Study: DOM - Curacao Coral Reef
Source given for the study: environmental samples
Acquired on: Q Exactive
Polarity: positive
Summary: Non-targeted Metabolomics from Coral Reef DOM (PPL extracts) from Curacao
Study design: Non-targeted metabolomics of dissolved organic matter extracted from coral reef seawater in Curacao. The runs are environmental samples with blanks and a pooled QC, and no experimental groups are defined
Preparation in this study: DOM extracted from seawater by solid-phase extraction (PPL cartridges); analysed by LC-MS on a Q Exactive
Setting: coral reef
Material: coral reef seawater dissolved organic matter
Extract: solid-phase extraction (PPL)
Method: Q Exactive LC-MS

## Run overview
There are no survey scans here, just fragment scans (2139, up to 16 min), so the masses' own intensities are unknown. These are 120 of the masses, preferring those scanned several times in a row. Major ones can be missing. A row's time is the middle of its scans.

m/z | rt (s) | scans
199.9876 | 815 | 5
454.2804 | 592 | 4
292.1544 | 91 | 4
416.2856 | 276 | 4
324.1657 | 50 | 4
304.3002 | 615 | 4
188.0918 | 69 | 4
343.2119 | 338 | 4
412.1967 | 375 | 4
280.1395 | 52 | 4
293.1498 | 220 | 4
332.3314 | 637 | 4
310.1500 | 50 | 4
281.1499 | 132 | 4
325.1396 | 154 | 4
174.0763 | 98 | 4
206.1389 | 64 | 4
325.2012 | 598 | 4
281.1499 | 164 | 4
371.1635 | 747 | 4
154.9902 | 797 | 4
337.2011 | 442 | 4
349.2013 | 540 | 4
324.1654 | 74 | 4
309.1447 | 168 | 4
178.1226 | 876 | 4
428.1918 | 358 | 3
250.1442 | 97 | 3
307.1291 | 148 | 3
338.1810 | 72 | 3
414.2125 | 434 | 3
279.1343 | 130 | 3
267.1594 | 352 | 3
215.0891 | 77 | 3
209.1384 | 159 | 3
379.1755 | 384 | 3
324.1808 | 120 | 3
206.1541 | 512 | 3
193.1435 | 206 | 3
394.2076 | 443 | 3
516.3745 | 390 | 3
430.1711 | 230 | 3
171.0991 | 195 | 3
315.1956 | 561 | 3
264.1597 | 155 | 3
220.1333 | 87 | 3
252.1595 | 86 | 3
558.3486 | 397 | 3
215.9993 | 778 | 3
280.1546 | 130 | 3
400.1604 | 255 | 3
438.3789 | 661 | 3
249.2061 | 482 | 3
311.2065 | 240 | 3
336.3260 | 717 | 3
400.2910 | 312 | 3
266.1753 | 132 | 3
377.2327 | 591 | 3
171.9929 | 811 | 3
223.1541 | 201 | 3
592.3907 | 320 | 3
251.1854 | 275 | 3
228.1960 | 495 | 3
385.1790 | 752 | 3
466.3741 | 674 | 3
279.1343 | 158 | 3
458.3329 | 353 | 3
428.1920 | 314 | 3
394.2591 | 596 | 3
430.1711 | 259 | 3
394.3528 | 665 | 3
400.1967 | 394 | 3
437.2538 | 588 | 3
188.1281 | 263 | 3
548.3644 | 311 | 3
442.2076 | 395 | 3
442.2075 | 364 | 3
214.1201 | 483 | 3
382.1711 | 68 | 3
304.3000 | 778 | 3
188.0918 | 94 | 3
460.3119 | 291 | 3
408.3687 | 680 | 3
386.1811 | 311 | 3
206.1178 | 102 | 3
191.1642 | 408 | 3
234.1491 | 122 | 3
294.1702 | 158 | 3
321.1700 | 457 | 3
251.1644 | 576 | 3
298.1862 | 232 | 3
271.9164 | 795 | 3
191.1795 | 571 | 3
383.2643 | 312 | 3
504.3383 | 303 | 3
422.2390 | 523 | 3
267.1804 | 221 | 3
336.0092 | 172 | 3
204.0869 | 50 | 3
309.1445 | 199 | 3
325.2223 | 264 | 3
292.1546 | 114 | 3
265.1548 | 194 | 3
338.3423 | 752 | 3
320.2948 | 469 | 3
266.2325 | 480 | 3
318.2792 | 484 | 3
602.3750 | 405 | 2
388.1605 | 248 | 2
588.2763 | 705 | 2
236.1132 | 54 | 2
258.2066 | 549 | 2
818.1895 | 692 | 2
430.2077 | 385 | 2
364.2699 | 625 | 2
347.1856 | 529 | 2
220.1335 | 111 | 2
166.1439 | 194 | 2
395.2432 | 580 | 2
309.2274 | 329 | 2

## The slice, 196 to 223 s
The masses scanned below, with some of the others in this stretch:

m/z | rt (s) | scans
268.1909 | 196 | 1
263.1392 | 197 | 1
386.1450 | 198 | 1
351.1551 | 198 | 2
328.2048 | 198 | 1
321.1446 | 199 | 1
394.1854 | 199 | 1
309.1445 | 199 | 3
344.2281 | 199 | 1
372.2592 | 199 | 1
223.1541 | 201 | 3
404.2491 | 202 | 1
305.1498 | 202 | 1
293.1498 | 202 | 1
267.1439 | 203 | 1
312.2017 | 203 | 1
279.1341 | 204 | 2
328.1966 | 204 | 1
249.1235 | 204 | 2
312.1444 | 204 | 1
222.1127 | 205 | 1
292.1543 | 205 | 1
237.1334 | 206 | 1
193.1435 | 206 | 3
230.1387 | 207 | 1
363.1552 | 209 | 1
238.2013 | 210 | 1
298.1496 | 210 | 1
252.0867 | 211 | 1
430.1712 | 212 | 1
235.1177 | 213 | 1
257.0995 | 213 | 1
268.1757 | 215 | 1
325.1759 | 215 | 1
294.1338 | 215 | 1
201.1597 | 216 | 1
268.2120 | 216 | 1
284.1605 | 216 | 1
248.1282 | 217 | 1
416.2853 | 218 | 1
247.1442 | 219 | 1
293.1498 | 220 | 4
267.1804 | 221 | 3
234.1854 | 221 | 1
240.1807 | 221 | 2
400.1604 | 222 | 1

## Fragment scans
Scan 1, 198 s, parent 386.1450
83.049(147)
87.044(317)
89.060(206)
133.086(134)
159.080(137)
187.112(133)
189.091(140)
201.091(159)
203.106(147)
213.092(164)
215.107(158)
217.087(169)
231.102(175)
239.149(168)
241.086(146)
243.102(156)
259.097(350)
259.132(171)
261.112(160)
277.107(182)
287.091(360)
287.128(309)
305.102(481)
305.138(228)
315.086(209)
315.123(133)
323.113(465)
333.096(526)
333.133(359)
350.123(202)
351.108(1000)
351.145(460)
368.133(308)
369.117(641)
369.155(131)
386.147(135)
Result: The ion is C17H24NO9+. (p = 1.00).
Assigned peaks:
  83.049 C5H7O+
  87.044 C4H7O2+
  89.060 C4H9O2+
  133.086 C6H13O3+
  159.080 C11H11O+
  187.112 C13H15O+
  189.091 C12H13O2+
  201.091 C13H13O2+
  203.106 C13H15O2+
  213.092 C14H13O2+
  215.107 C14H15O2+
  217.087 C13H13O3+
  231.102 C14H15O3+
  241.086 C15H13O3+
  243.102 C15H15O3+
  259.097 C15H15O4+
  259.132 C16H19O3+
  261.112 C15H17O4+
  277.107 C15H17O5+
  287.091 C16H15O5+
  305.102 C16H17O6+
  315.086 C17H15O6+
  323.113 C16H19O7+ loss of CH5NO2
  333.096 C17H17O7+ loss of 2 H2O + NH3
  350.123 C17H20NO7+ loss of 2 H2O
  351.108 C17H19O8+ loss of H2O + NH3
  386.147 C17H24NO9+ (precursor)

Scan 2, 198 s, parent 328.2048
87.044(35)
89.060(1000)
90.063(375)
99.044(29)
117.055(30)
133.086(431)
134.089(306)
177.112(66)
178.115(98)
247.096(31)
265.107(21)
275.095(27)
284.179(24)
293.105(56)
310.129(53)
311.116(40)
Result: heptaethylene glycol, OCCOCCOCCOCCOCCOCCOCCO; C14H30O8, [M+H]+. No standard was run. (p = 0.92) Class: Organooxygen compounds. What was isolated is the M+1 isotope of that ion.

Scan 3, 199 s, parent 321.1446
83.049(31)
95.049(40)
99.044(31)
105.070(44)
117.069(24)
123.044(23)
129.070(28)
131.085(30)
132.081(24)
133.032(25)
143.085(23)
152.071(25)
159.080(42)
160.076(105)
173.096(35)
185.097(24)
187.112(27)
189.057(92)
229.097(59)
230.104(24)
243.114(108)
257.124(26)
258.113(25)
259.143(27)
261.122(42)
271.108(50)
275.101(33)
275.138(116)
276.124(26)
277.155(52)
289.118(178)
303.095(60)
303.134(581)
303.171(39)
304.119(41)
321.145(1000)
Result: C16H21N2O5+; most likely C16H20N2O5 as [M+H]+. No structure assigned. (p = 0.71).
Assigned peaks:
  83.049 C5H7O+
  95.049 C6H7O+
  99.044 C5H7O2+
  105.070 C8H9+
  117.069 C9H9+
  123.044 C7H7O2+
  129.070 C10H9+
  131.085 C10H11+
  132.081 C9H10N+
  143.085 C11H11+
  152.071 C8H10NO2+
  159.080 C11H11O+
  160.076 C10H10NO+
  173.096 C12H13O+
  185.097 C13H13O+
  187.112 C13H15O+
  229.097 C13H13N2O2+ loss of C3H8O3
  258.113 C15H16NO3+ loss of CH5NO2
  259.143 C15H19N2O2+ loss of CH2O3
  271.108 C15H15N2O3+
  276.124 C15H18NO4+ loss of CH3NO
  277.155 C15H21N2O3+ loss of CO2
  289.118 C15H17N2O4+ loss of CH4O
  303.134 C16H19N2O4+ loss of H2O
  321.145 C16H21N2O5+ (precursor)
Ranked candidates for C16H20N2O5 [M+H]+:
  O=C(O)CCCC(NCCc1c[nH]c2ccc(O)cc12)C(=O)O (in silico): 0.07
  COc1ccc2[nH]cc(CCNC(CCC(=O)O)C(=O)O)c2c1: 0.03
  none of these: 0.90

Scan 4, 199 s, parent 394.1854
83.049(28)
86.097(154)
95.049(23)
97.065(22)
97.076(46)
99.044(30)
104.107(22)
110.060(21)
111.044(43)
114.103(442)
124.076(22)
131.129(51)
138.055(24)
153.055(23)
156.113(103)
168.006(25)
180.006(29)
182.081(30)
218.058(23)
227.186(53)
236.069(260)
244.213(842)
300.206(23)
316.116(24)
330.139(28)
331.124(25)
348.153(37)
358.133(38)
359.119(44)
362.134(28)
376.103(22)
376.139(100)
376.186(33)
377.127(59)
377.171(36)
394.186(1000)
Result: Fragments with one fitting formula: 156.113 C7H14N3O+, 131.129 C5H15N4+, 114.103 C5H12N3+, 111.044 C6H7O2+, 97.076 C5H9N2+, 86.097 C5H12N+.

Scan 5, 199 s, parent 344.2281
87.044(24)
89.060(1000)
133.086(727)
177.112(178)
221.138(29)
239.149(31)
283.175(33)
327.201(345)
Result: heptaethylene glycol, OCCOCCOCCOCCOCCOCCOCCO; C14H30O8, [M+NH4]+. No standard was run. (p = 0.96). Class: Organooxygen compounds.
Assigned peaks:
  89.060 C4H9O2+ (*CCOCCO)
  133.086 C6H13O3+ (*CCOCCOCCO)
  177.112 C8H17O4+ (*CCOCCOCCOCCO)
  327.201 C14H31O8+ loss of NH3
Ranked candidates for C14H30O8 [M+NH4]+:
  heptaethylene glycol, OCCOCCOCCOCCOCCOCCOCCO: 0.96
  none of these: 0.04

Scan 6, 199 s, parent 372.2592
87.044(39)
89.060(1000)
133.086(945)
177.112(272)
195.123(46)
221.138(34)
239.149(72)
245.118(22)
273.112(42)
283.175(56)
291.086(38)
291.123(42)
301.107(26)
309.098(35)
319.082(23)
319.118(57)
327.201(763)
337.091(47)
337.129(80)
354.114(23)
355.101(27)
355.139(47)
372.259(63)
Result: C16H38NO8+; most likely C16H34O8 as [M+NH4]+. No structure assigned. (p = 0.96). Class: Organooxygen compounds.
Assigned peaks:
  89.060 C4H9O2+
  133.086 C6H13O3+
  177.112 C8H17O4+
  195.123 C8H19O5+
  239.149 C10H23O6+
  283.175 C12H27O7+ loss of C4H11NO
  327.201 C14H31O8+ loss of C2H7N
  372.259 C16H38NO8+ (precursor)
Ranked candidates for C16H34O8 [M+NH4]+:
  CCOCCOCCOCCOCCOCCOCCOCCO: 0.20
  none of these: 0.80

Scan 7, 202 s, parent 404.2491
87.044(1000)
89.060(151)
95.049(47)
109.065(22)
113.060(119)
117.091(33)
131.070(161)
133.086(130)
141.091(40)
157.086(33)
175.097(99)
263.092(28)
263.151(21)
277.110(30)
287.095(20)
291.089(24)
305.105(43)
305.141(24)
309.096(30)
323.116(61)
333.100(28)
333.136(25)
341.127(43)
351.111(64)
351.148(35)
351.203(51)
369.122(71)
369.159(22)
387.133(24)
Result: Ion formula probably C16H38NO10+. This ion alone may not settle the call. (p = 0.60).
Assigned peaks:
  87.044 C4H7O2+
  89.060 C4H9O2+
  95.049 C6H7O+
  113.060 C6H9O2+
  131.070 C6H11O3+
  133.086 C6H13O3+
  175.097 C8H15O4+
  351.203 C16H31O8+ loss of 2 H2O + NH3

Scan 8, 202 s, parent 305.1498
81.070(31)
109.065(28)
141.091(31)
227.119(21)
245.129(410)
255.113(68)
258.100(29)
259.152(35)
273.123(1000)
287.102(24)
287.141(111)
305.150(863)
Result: C16H21N2O4+; most likely C16H20N2O4 as [M+H]+. No structure assigned. (p = 0.94).
Assigned peaks:
  245.129 C14H17N2O2+ loss of C2H4O2
  255.113 C15H15N2O2+
  273.123 C15H17N2O3+ loss of CH4O
  305.150 C16H21N2O4+ (precursor)
Ranked candidates for C16H20N2O4 [M+H]+:
  Tomaymycin, CC=C1CC2C(OC)Nc3cc(O)c(OC)cc3C(=O)N2C1: 0.39
  none of these: 0.61

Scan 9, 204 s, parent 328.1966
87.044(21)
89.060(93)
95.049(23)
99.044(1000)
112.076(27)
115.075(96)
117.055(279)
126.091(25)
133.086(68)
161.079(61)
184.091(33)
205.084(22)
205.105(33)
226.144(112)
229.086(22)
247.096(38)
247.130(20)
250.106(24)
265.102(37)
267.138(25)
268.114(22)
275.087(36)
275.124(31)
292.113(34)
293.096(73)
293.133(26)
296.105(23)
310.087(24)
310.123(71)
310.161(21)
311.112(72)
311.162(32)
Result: C13H30NO8+; most likely C13H26O8 as [M+NH4]+. No structure assigned. (p = 0.97).
Assigned peaks:
  89.060 C4H9O2+
  99.044 C5H7O2+
  115.075 C6H11O2+
  117.055 C5H9O3+
  133.086 C6H13O3+
  226.144 C12H20NO3+

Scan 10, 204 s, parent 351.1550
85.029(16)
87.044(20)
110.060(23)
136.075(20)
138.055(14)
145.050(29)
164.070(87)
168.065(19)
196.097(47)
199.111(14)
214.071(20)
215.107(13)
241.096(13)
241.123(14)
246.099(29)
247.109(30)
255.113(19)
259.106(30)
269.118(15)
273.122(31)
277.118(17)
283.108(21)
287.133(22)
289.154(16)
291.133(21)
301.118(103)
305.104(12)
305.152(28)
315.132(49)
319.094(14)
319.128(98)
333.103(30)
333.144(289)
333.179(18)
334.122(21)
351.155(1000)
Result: The ion is C17H23N2O6+. (p = 0.95).
Assigned peaks:
  85.029 C4H5O2+
  87.044 C4H7O2+
  110.060 C6H8NO+
  136.075 C8H10NO+
  138.055 C7H8NO2+
  145.050 C6H9O4+
  164.070 C9H10NO2+
  168.065 C8H10NO3+
  196.097 C10H14NO3+
  199.111 C14H15O+
  214.071 C9H12NO5+
  215.107 C14H15O2+
  241.123 C16H17O2+
  255.113 C15H15N2O2+
  277.118 C14H17N2O4+ loss of C3H6O2
  283.108 C16H15N2O3+
  289.154 C16H21N2O3+ loss of CH2O3
  301.118 C16H17N2O4+
  319.128 C16H19N2O5+ loss of CH4O
  333.144 C17H21N2O5+ loss of H2O
  351.155 C17H23N2O6+ (precursor)

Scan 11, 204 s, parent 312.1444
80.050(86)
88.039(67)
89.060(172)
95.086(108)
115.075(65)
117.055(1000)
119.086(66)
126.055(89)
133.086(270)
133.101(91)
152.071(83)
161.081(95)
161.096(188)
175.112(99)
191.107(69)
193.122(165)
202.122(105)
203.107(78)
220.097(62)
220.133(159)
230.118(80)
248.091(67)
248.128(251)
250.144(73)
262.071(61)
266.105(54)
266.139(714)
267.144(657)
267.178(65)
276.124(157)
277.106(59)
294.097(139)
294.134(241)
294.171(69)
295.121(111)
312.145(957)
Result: C15H22NO6+; most likely C15H21NO6 as [M+H]+. No structure assigned. (p = 0.93).
Assigned peaks:
  80.050 C5H6N+
  88.039 C3H6NO2+
  89.060 C4H9O2+
  95.086 C7H11+
  115.075 C6H11O2+
  117.055 C5H9O3+
  119.086 C9H11+
  126.055 C6H8NO2+
  133.086 C6H13O3+
  133.101 C10H13+
  152.071 C8H10NO2+
  161.081 C7H13O4+
  161.096 C11H13O+
  175.112 C12H15O+
  191.107 C12H15O2+
  193.122 C12H17O2+
  202.122 C13H16NO+
  203.107 C13H15O2+
  220.097 C12H14NO3+ loss of C3H8O3
  220.133 C13H18NO2+ loss of C2H4O4
  230.118 C14H16NO2+
  248.091 C13H14NO4+
  248.128 C14H18NO3+ loss of CH2O2 + H2O
  250.144 C14H20NO3+ loss of CH2O3
  266.139 C14H20NO4+ loss of CH2O2
  276.124 C15H18NO4+ loss of 2 H2O
  294.134 C15H20NO5+ loss of H2O
  312.145 C15H22NO6+ (precursor)
Ranked candidates for C15H21NO6 [M+H]+:
  Domoic acid, CC(=CC=CC(C)C(=O)O)C1CNC(C(=O)O)C1CC(=O)O: 0.10
  none of these: 0.90

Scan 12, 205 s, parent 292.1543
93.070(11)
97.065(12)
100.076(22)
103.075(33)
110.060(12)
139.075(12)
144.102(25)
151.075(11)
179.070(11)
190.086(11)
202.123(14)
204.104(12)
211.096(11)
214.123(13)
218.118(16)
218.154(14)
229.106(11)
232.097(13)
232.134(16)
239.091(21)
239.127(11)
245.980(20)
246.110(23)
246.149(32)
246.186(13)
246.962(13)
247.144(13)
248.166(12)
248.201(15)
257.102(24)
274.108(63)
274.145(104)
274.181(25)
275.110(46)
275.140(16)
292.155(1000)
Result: C16H22NO4+; most likely C16H21NO4 as [M+H]+. No structure assigned.

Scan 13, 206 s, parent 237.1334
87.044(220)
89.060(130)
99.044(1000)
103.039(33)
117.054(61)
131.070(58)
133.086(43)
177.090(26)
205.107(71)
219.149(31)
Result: C10H21O6+; most likely C10H20O6 as [M+H]+. No structure assigned. (p = 0.98). Class: Carboxylic acids and derivatives.
Assigned peaks:
  87.044 C4H7O2+
  89.060 C4H9O2+
  99.044 C5H7O2+
  117.054 C5H9O3+
  131.070 C6H11O3+
  133.086 C6H13O3+
  205.107 C9H17O5+ loss of CH4O
Ranked candidates for C10H20O6 [M+H]+:
  methyl 3-[2-[2-(2-hydroxyethoxy)ethoxy]ethoxy]propanoate, COC(=O)CCOCCOCCOCCO: 0.07
  COCCOC(=O)CCOCCOCCO (in silico): 0.04
  none of these: 0.89

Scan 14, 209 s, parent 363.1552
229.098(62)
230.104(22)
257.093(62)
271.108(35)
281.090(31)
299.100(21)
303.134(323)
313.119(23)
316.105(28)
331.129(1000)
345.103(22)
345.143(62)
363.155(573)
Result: C18H23N2O6+; most likely C18H22N2O6 as [M+H]+. No structure assigned. (p = 0.98).
Assigned peaks:
  229.098 C13H13N2O2+
  257.093 C14H13N2O3+
  303.134 C16H19N2O4+ loss of C2H4O2
  331.129 C17H19N2O5+ loss of CH4O
  363.155 C18H23N2O6+ (precursor)

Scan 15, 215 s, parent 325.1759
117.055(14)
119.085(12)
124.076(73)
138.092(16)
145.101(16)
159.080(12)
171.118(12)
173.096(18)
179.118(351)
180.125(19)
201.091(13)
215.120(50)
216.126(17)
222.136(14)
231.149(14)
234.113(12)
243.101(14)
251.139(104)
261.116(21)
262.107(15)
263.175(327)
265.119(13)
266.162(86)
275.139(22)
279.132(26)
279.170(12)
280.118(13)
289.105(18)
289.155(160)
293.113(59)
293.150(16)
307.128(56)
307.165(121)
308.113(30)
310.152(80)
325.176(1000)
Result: The ion is C16H25N2O5+. (p = 0.91).
Assigned peaks:
  117.055 C5H9O3+
  124.076 C7H10NO+
  138.092 C8H12NO+
  145.101 C11H13+
  173.096 C12H13O+
  179.118 C10H15N2O+
  251.139 C13H19N2O3+ loss of C3H6O2
  262.107 C14H16NO4+
  263.175 C15H23N2O2+ loss of CH2O3
  266.162 C14H22N2O3+•
  275.139 C15H19N2O3+
  289.155 C16H21N2O3+ loss of 2 H2O
  293.150 C15H21N2O4+ loss of CH4O
  307.165 C16H23N2O4+ loss of H2O
  310.152 C15H22N2O5+•
  325.176 C16H25N2O5+ (precursor)

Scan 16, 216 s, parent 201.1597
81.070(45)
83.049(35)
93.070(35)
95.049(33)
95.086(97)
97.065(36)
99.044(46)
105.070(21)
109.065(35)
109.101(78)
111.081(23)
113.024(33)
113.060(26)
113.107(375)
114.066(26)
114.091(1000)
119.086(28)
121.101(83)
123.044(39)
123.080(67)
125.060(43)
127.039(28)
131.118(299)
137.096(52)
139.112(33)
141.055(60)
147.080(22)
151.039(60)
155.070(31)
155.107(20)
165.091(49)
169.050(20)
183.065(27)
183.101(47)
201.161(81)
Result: C10H21N2O2+; most likely C10H20N2O2 as [M+H]+. No structure assigned. (p = 0.91).
Assigned peaks:
  81.070 C6H9+
  95.086 C7H11+
  99.044 C5H7O2+
  109.101 C8H13+ loss of C2H8N2O2
  113.107 C6H13N2+ loss of C4H8O2
  114.091 C6H12NO+ loss of C4H9NO
  121.101 C9H13+
  123.080 C8H11O+
  131.118 C6H15N2O+ loss of C4H6O
  137.096 C9H13O+
  201.161 C10H21N2O2+ (precursor)

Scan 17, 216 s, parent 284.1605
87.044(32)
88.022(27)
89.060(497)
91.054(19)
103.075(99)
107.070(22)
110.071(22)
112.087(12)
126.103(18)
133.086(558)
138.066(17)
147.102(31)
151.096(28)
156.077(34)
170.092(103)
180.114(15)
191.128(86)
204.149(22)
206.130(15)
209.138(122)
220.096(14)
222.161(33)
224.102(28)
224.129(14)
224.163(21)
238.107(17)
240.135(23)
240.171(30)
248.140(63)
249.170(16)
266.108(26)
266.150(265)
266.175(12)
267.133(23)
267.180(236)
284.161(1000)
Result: Ion formula probably C13H22N3O4+. (p = 0.75).
Assigned peaks:
  87.044 C4H7O2+
  89.060 C4H9O2+
  103.075 C5H11O2+
  107.070 C4H11O3+
  133.086 C6H13O3+
  147.102 C7H15O3+
  151.096 C6H15O4+
  156.077 C6H10N3O2+
  170.092 C7H12N3O2+
  191.128 C9H19O4+ loss of C4H3N3
  222.161 C12H20N3O+ loss of CH2O3
  224.102 C10H14N3O3+ loss of C3H8O
  240.135 C11H18N3O3+ loss of C2H4O
  240.171 C12H22N3O2+ loss of CO2
  266.150 C13H20N3O3+ loss of H2O
  267.133 C13H19N2O4+ loss of NH3
  284.161 C13H22N3O4+ (precursor)

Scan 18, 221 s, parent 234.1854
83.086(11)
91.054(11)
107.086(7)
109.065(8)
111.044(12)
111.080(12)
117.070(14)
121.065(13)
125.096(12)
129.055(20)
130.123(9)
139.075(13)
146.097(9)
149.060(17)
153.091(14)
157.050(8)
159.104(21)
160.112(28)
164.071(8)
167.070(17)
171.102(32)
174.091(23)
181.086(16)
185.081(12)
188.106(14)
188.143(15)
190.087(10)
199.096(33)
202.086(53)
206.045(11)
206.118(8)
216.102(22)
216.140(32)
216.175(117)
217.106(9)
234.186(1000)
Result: C15H24NO+; most likely C15H23NO as [M+H]+. No structure assigned.

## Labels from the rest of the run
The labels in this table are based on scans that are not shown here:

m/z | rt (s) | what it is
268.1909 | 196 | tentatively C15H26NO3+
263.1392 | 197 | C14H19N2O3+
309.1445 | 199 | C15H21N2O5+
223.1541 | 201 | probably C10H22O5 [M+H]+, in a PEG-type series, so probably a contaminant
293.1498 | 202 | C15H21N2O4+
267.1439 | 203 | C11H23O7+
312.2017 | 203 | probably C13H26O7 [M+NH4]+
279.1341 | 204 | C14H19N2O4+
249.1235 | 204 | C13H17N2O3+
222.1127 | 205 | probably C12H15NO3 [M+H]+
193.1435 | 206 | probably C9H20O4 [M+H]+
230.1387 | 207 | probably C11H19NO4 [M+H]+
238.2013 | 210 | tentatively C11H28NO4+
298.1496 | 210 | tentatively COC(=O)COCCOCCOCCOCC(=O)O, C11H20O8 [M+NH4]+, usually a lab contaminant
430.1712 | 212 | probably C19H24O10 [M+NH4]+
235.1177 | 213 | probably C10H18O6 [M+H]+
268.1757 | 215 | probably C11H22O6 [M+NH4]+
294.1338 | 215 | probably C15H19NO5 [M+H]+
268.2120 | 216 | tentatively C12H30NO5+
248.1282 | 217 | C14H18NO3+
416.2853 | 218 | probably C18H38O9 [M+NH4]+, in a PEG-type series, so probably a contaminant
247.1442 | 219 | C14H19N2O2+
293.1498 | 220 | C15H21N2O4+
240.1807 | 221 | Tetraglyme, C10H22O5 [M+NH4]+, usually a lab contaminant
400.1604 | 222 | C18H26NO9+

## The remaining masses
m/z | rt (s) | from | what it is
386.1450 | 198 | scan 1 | C17H24NO9+
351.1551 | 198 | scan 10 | C17H23N2O6+
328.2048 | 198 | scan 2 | perhaps an isotope peak of C14H31O8+
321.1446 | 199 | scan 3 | probably C16H20N2O5 [M+H]+
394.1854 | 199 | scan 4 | unassigned
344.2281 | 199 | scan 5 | heptaethylene glycol, C14H30O8 [M+NH4]+, usually a lab contaminant
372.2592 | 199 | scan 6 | probably C16H34O8 [M+NH4]+, in a PEG-type series, so probably a contaminant
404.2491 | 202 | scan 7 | tentatively C16H38NO10+
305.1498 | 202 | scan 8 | probably C16H20N2O4 [M+H]+
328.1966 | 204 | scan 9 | probably C13H26O8 [M+NH4]+, in a PEG-type series, so probably a contaminant
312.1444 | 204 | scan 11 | probably C15H21NO6 [M+H]+
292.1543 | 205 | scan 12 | probably C16H21NO4 [M+H]+
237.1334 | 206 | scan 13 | probably C10H20O6 [M+H]+
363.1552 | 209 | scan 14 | probably C18H22N2O6 [M+H]+
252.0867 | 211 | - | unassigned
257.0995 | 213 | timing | probably [M+Na]+ of the molecule that gives 235.1177 (C10H18O6)
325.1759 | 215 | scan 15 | C16H25N2O5+
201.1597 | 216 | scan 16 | probably C10H20N2O2 [M+H]+
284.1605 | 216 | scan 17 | tentatively C13H22N3O4+
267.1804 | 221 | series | likely an ethoxylated polymer, in a series with steps of C2H4O
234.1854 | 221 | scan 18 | probably C15H23NO [M+H]+

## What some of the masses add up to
- At 213 s, 2 masses probably come from one molecule, C10H18O6: 235.1177 [M+H]+ and 257.0995 [M+Na]+.